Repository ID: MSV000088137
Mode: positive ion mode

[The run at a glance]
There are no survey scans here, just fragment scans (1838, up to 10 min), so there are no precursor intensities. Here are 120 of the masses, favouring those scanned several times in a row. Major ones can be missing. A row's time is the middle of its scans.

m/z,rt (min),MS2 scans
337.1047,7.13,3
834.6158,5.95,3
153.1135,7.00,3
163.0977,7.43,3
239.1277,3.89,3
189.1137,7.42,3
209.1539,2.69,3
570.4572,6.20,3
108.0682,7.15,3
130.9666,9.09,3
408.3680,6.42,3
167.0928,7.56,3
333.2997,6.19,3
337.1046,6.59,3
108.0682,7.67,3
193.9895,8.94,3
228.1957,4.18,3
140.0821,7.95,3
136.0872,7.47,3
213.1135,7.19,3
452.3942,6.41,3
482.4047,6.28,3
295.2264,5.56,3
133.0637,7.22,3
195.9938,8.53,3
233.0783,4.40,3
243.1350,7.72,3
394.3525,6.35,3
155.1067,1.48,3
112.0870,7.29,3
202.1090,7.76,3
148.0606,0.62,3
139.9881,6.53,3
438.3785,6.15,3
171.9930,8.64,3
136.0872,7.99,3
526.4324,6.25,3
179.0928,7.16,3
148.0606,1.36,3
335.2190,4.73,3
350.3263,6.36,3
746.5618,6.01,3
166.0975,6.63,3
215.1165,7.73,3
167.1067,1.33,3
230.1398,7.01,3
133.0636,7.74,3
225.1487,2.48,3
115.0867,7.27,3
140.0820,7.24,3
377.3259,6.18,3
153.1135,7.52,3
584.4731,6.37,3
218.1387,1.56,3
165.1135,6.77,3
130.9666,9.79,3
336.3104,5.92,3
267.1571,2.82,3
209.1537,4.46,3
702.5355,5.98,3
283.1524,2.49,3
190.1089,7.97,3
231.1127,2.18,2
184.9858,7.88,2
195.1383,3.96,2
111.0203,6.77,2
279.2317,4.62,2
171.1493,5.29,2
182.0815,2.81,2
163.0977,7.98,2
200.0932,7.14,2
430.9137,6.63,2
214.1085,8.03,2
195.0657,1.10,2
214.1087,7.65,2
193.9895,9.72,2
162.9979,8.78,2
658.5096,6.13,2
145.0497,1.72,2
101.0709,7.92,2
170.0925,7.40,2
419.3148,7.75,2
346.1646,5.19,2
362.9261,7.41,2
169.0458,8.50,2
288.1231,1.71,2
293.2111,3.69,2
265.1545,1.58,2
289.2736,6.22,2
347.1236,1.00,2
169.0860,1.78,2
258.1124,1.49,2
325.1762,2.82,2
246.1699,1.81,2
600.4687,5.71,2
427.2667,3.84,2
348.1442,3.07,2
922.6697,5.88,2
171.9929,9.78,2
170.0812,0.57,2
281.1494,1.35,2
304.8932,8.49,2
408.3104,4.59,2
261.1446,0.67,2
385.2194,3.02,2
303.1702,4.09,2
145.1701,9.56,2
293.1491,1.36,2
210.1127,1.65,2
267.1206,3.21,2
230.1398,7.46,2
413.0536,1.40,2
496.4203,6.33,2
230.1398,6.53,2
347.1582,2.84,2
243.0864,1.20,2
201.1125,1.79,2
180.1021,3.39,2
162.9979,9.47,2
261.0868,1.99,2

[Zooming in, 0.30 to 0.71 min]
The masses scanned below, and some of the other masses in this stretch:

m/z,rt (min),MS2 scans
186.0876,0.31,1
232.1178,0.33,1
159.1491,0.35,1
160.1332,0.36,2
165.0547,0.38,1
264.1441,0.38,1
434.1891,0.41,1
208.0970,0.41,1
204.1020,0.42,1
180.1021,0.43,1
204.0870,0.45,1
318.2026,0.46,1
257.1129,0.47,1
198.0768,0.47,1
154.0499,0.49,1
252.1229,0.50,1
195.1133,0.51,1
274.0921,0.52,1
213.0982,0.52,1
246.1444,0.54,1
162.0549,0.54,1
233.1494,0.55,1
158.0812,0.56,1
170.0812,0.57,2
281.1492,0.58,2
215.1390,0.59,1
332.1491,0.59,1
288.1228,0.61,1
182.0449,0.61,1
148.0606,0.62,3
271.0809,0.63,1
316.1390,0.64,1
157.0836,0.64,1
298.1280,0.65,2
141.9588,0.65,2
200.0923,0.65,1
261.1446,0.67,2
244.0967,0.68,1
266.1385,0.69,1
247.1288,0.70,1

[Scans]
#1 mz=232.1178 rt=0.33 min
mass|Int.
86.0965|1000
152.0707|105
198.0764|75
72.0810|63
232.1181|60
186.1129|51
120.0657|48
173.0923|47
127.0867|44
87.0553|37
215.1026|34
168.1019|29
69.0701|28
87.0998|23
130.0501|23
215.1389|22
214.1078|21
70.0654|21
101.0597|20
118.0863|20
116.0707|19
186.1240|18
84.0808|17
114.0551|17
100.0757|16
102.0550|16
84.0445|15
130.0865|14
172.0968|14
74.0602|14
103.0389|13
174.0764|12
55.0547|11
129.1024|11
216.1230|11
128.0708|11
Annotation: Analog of gamma-Glutamyl-2-aminobutyric acid (CCC(NC(=O)CCC(N)C(=O)O)C(=O)O); mass difference -0.9952, +CH -N. 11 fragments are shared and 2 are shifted. Ion C10H18NO5+, neutral C10H17NO5. The formula is firmer than the structure.
Peaks: 69.0701: C5H9+; 72.0810: C4H10N+; 74.0602: C3H8NO+; 84.0445: C4H6NO+; 84.0808: C5H10N+; 86.0965: C5H12N+; 101.0597: C5H9O2+; 102.0550: C4H8NO2+; 116.0707: C5H10NO2+; 118.0863: C5H12NO2+; 120.0657: C4H10NO3+; 130.0501: C5H8NO3+; 186.1129: C9H16NO3+ (loss of CH2O2); 232.1181: C10H18NO5+ precursor

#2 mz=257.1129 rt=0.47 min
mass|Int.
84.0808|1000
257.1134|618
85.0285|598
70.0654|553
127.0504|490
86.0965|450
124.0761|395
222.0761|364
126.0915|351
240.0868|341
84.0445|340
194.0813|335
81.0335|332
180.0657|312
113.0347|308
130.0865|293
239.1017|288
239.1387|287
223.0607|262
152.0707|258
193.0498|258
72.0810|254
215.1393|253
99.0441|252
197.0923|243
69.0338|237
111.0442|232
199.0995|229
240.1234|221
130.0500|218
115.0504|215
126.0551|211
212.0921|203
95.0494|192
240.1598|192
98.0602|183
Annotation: Ion C11H17N2O5+, likely [M+H]+ of C11H16N2O5; structure open.
Candidates for C11H16N2O5 [M+H]+, with the chance of each: 16% NC(=O)CCC(NCc1ccc(CO)o1)C(=O)O; 84% not listed
Peaks: 69.0338: C4H5O+; 70.0654: C4H8N+; 72.0810: C4H10N+; 81.0335: C5H5O+; 84.0445: C4H6NO+; 84.0808: C5H10N+; 85.0285: C4H5O2+; 86.0965: C5H12N+; 95.0494: C6H7O+; 98.0602: C5H8NO+; 99.0441: C5H7O2+; 111.0442: C6H7O2+; 113.0347: C4H5N2O2+; 115.0504: C4H7N2O2+; 124.0761: C7H10NO+; 126.0551: C6H8NO2+; 126.0915: C7H12NO+; 127.0504: C5H7N2O2+; 130.0500: C5H8NO3+; 130.0865: C6H12NO2+; 152.0707: C8H10NO2+; 180.0657: C9H10NO3+ (loss of C2H7NO2); 193.0498: C10H9O4+; 194.0813: C10H12NO3+ (loss of CH5NO2); 197.0923: C9H13N2O3+ (loss of C2H4O2); 212.0921: C10H14NO4+ (loss of CH3NO); 222.0761: C11H12NO4+ (loss of H2O + NH3); 239.1017: C11H15N2O4+ (loss of H2O); 240.0868: C11H14NO5+ (loss of NH3); 257.1134: C11H17N2O5+ precursor

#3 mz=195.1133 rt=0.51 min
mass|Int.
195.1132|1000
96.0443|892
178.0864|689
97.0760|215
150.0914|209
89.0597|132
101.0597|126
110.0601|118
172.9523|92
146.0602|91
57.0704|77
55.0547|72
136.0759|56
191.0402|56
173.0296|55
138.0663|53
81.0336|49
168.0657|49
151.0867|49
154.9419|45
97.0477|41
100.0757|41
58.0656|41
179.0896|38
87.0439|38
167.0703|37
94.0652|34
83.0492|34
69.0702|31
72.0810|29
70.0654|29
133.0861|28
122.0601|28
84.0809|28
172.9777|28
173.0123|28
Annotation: Composition C10H15N2O2+; not identified further.
Peaks: 55.0547: C4H7+; 57.0704: C4H9+; 58.0656: C3H8N+; 81.0336: C5H5O+; 87.0439: C4H7O2+; 96.0443: C5H6NO+ (loss of C5H9NO); 97.0760: C5H9N2+ (loss of C5H6O2); 100.0757: C5H10NO+ (loss of C5H5NO); 101.0597: C5H9O2+ (loss of C5H6N2); 110.0601: C6H8NO+ (loss of C4H7NO); 136.0759: C8H10NO+ (loss of C2H5NO); 146.0602: C9H8NO+; 150.0914: C9H12NO+ (loss of CH3NO); 151.0867: C8H11N2O+ (loss of C2H4O); 178.0864: C10H12NO2+ (loss of NH3); 195.1132: C10H15N2O2+ precursor

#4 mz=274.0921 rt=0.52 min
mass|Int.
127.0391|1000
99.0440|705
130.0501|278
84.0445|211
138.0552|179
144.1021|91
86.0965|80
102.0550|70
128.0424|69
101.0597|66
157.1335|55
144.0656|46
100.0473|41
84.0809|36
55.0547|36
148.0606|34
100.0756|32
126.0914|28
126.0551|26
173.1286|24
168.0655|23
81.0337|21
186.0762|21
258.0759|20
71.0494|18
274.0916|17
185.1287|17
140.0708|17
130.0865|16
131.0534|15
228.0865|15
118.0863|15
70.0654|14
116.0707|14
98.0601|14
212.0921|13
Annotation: Ion C11H16NO7+, likely [M+H]+ of C11H15NO7; structure open. Class: Carboxylic acids and derivatives.
Peaks: 84.0445: C4H6NO+; 86.0965: C5H12N+; 99.0440: C5H7O2+; 101.0597: C5H9O2+; 102.0550: C4H8NO2+; 127.0391: C6H7O3+; 130.0501: C5H8NO3+; 138.0552: C7H8NO2+; 144.0656: C6H10NO3+; 144.1021: C7H14NO2+; 274.0916: C11H16NO7+ precursor

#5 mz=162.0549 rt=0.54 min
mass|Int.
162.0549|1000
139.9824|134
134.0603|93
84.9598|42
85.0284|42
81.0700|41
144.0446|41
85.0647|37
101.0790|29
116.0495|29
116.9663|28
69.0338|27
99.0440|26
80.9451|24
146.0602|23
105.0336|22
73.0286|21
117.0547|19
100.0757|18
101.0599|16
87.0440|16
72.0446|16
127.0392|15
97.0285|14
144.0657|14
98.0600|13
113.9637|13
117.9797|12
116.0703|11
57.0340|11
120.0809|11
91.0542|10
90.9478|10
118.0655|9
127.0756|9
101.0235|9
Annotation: Ion C9H8NO2+, likely [M+H]+ of C9H7NO2; structure open.

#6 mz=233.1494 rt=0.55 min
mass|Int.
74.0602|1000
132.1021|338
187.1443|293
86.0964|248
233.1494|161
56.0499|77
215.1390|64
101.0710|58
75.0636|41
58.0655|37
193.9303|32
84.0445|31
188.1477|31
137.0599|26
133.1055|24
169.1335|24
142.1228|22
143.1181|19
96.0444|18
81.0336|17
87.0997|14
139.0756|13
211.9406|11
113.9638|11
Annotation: Ion C10H21N2O4+, likely [M+H]+ of C10H20N2O4; structure open. Class: Carboxylic acids and derivatives.
Peaks: 56.0499: C3H6N+; 74.0602: C3H8NO+; 86.0964: C5H12N+; 101.0710: C4H9N2O+; 132.1021: C6H14NO2+; 187.1443: C9H19N2O2+ (loss of CH2O2); 215.1390: C10H19N2O3+ (loss of H2O); 233.1494: C10H21N2O4+ precursor

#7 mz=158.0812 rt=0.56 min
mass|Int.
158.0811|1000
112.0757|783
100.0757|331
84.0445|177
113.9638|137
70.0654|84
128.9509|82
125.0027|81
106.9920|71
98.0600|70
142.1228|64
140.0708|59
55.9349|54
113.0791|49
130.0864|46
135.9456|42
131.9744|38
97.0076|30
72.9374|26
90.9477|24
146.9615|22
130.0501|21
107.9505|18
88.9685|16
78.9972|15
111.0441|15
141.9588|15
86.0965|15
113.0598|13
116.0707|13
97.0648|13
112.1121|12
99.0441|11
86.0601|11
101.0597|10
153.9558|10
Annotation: Ion C7H12NO3+, likely [M+H]+ of C7H11NO3; structure open.
Candidates for C7H11NO3 [M+H]+, with the chance of each: 16% 1-ethyl-5-oxopyrrolidine-2-carboxylic acid, CCN1C(=O)CCC1C(=O)O; 3% N-acetylproline, CC(=O)N1CCCC1C(=O)O; 81% not listed
Peaks: 70.0654: C4H8N+ (loss of C3H4O3); 84.0445: C4H6NO+ (loss of C3H6O2); 98.0600: C5H8NO+ (loss of C2H4O2); 100.0757: C5H10NO+ (loss of C2H2O2); 112.0757: C6H10NO+ (loss of CH2O2); 130.0864: C6H12NO2+ (loss of CO); 140.0708: C7H10NO2+ (loss of H2O); 158.0811: C7H12NO3+ precursor

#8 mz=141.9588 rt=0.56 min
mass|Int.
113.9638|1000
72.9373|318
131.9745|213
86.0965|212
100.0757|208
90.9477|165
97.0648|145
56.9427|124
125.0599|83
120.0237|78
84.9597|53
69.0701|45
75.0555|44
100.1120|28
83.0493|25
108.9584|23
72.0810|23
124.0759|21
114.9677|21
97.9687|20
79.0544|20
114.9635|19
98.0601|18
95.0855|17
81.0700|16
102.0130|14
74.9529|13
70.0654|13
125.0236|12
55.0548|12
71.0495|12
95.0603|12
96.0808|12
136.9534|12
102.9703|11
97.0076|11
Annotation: Reads as inorganic or metal-containing ion.

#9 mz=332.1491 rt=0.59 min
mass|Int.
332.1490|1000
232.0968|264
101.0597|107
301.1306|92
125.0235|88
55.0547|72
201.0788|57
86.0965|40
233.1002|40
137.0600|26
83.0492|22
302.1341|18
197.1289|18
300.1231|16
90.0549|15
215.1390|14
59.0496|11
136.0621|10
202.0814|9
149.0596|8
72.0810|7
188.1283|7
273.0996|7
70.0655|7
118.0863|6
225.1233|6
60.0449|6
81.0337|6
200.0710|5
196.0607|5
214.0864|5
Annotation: Tentative composition C18H22NO5+. A better scan would help confirm this.
Peaks: 55.0547: C4H7+; 59.0496: C3H7O+; 83.0492: C5H7O+; 86.0965: C5H12N+; 90.0549: C3H8NO2+; 101.0597: C5H9O2+; 125.0235: C6H5O3+; 137.0600: C8H9O2+; 201.0788: C12H11NO2+•; 232.0968: C13H14NO3+; 300.1231: C17H18NO4+ (loss of CH4O); 301.1306: C17H19NO4+•; 332.1490: C18H22NO5+ precursor

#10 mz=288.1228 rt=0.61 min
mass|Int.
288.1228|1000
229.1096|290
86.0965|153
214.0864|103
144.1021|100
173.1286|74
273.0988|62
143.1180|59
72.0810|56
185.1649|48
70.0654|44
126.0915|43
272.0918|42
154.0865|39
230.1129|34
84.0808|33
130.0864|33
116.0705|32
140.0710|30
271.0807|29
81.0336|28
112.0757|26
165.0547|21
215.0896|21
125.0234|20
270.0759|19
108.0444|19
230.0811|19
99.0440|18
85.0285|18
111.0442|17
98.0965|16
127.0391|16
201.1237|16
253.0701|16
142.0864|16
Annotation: Tentative composition C16H18NO4+.
Peaks: 70.0654: C4H8N+; 72.0810: C4H10N+; 81.0336: C5H5O+; 84.0808: C5H10N+; 85.0285: C4H5O2+; 86.0965: C5H12N+; 98.0965: C6H12N+; 99.0440: C5H7O2+; 108.0444: C6H6NO+; 111.0442: C6H7O2+; 112.0757: C6H10NO+; 116.0705: C5H10NO2+; 125.0234: C6H5O3+; 126.0915: C7H12NO+; 127.0391: C6H7O3+; 130.0864: C6H12NO2+; 140.0710: C7H10NO2+; 142.0864: C7H12NO2+; 154.0865: C8H12NO2+; 165.0547: C9H9O3+; 214.0864: C13H12NO2+ (loss of C3H6O2); 229.1096: C14H15NO2+•; 230.0811: C13H12NO3+ (loss of C3H6O); 272.0918: C15H14NO4+ (loss of CH4); 273.0988: C15H15NO4+•; 288.1228: C16H18NO4+ precursor

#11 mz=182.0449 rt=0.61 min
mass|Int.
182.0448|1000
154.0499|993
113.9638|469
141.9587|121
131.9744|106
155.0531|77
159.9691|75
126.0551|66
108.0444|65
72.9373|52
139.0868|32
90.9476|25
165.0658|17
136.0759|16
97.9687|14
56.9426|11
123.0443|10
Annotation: Tentative composition C8H8NO4+.
Peaks: 108.0444: C6H6NO+ (loss of C2H2O3); 126.0551: C6H8NO2+ (loss of C2O2); 154.0499: C7H8NO3+ (loss of CO); 182.0448: C8H8NO4+ precursor

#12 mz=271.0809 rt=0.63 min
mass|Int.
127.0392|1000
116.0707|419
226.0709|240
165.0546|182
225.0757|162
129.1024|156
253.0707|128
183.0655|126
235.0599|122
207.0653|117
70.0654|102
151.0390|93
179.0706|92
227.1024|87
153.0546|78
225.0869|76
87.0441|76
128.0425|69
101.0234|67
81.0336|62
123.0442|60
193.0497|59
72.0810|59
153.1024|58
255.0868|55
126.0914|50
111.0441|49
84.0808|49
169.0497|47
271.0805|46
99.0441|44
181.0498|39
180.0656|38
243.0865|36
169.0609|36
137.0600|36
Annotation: Neutral losses: H2O to 253.0707, 2 H2O to 235.0599, CH2O2 to 225.0757, CH2O2 + H2O to 207.0653. Fragments with one fitting formula: 153.0546 C8H9O3+, 127.0392 C6H7O3+, 123.0442 C7H7O2+, 116.0707 C5H10NO2+, 101.0234 C4H5O3+, 87.0441 C4H7O2+, 81.0336 C5H5O+, 70.0654 C4H8N+. No confident formula. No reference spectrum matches.

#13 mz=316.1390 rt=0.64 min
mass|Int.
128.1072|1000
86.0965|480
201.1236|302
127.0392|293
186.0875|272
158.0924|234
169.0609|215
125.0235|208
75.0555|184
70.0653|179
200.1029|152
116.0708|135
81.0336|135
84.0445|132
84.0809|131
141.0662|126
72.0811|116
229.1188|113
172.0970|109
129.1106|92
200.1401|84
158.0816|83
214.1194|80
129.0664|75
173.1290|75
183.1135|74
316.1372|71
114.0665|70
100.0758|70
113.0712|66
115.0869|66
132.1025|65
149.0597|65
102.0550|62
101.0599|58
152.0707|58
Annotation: Tentative composition C14H22NO7+. Another ion of the same compound would help confirm this.
Peaks: 70.0653: C4H8N+; 72.0811: C4H10N+; 81.0336: C5H5O+; 84.0445: C4H6NO+; 84.0809: C5H10N+; 86.0965: C5H12N+; 100.0758: C5H10NO+; 101.0599: C5H9O2+; 102.0550: C4H8NO2+; 116.0708: C5H10NO2+; 125.0235: C6H5O3+; 127.0392: C6H7O3+; 128.1072: C7H14NO+; 132.1025: C6H14NO2+; 149.0597: C9H9O2+; 152.0707: C8H10NO2+; 158.0816: C7H12NO3+; 172.0970: C8H14NO3+; 316.1372: C14H22NO7+ precursor

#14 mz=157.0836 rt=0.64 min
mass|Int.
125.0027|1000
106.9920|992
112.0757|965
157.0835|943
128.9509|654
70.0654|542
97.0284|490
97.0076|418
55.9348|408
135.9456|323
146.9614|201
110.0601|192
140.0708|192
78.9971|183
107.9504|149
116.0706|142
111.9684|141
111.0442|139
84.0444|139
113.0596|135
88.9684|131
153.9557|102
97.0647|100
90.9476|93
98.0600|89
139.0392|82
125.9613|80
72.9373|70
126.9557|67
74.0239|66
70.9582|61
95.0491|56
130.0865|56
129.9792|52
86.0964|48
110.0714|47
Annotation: Fragments with one fitting formula: 116.0706 C5H10NO2+, 112.0757 C6H10NO+, 111.0442 C6H7O2+, 110.0601 C6H8NO+, 98.0600 C5H8NO+, 97.0284 C5H5O2+, 84.0444 C4H6NO+. No confident formula. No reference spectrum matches.

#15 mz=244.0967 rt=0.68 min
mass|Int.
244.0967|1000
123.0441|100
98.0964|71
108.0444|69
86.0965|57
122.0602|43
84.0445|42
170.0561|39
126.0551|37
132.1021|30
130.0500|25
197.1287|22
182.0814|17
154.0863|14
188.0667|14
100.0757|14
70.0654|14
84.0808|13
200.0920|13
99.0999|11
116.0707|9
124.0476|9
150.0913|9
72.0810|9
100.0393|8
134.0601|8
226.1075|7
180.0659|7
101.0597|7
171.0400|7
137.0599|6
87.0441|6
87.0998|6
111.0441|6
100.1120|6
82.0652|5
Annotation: Tentative composition C14H14NO3+.
Peaks: 70.0654: C4H8N+; 82.0652: C5H8N+; 84.0445: C4H6NO+; 87.0441: C4H7O2+; 100.0393: C4H6NO2+; 101.0597: C5H9O2+; 108.0444: C6H6NO+; 111.0441: C6H7O2+; 122.0602: C7H8NO+; 123.0441: C7H7O2+; 126.0551: C6H8NO2+; 130.0500: C5H8NO3+; 134.0601: C8H8NO+; 137.0599: C8H9O2+; 180.0659: C9H10NO3+ (loss of C5H4); 244.0967: C14H14NO3+ precursor

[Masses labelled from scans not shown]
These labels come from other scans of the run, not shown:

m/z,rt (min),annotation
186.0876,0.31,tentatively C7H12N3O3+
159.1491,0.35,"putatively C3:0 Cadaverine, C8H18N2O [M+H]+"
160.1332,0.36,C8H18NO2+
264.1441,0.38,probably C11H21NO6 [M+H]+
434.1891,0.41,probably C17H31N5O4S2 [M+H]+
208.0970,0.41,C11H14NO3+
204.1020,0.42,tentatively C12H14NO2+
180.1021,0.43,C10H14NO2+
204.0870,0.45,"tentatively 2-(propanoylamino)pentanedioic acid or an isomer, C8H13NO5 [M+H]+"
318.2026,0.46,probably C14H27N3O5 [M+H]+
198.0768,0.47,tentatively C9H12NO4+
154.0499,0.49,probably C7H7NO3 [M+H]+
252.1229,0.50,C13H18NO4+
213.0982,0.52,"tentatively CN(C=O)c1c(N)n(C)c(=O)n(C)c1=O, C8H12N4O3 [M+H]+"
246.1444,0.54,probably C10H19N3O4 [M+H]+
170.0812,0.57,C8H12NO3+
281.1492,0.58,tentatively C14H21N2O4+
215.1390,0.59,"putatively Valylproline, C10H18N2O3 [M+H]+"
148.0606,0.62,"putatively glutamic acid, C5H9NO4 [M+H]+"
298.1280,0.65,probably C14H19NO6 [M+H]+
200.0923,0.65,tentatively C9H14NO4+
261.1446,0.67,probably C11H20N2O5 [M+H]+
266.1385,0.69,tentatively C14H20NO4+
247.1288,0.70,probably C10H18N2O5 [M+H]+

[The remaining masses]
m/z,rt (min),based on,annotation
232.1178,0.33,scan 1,C10H18NO5+
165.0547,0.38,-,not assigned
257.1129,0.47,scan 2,probably C11H16N2O5 [M+H]+
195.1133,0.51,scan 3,C10H15N2O2+
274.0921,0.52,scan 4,probably C11H15NO7 [M+H]+
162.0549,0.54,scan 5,probably C9H7NO2 [M+H]+
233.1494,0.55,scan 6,probably C10H20N2O4 [M+H]+
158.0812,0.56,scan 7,probably C7H11NO3 [M+H]+
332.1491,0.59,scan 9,tentatively C18H22NO5+
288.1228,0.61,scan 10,tentatively C16H18NO4+
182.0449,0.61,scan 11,tentatively C8H8NO4+
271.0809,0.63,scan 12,not assigned
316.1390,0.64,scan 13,tentatively C14H22NO7+
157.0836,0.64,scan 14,not assigned
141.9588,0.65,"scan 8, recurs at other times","probably an inorganic or metal-containing ion (perhaps background, or a peak's tail)"
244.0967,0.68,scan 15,tentatively C14H14NO3+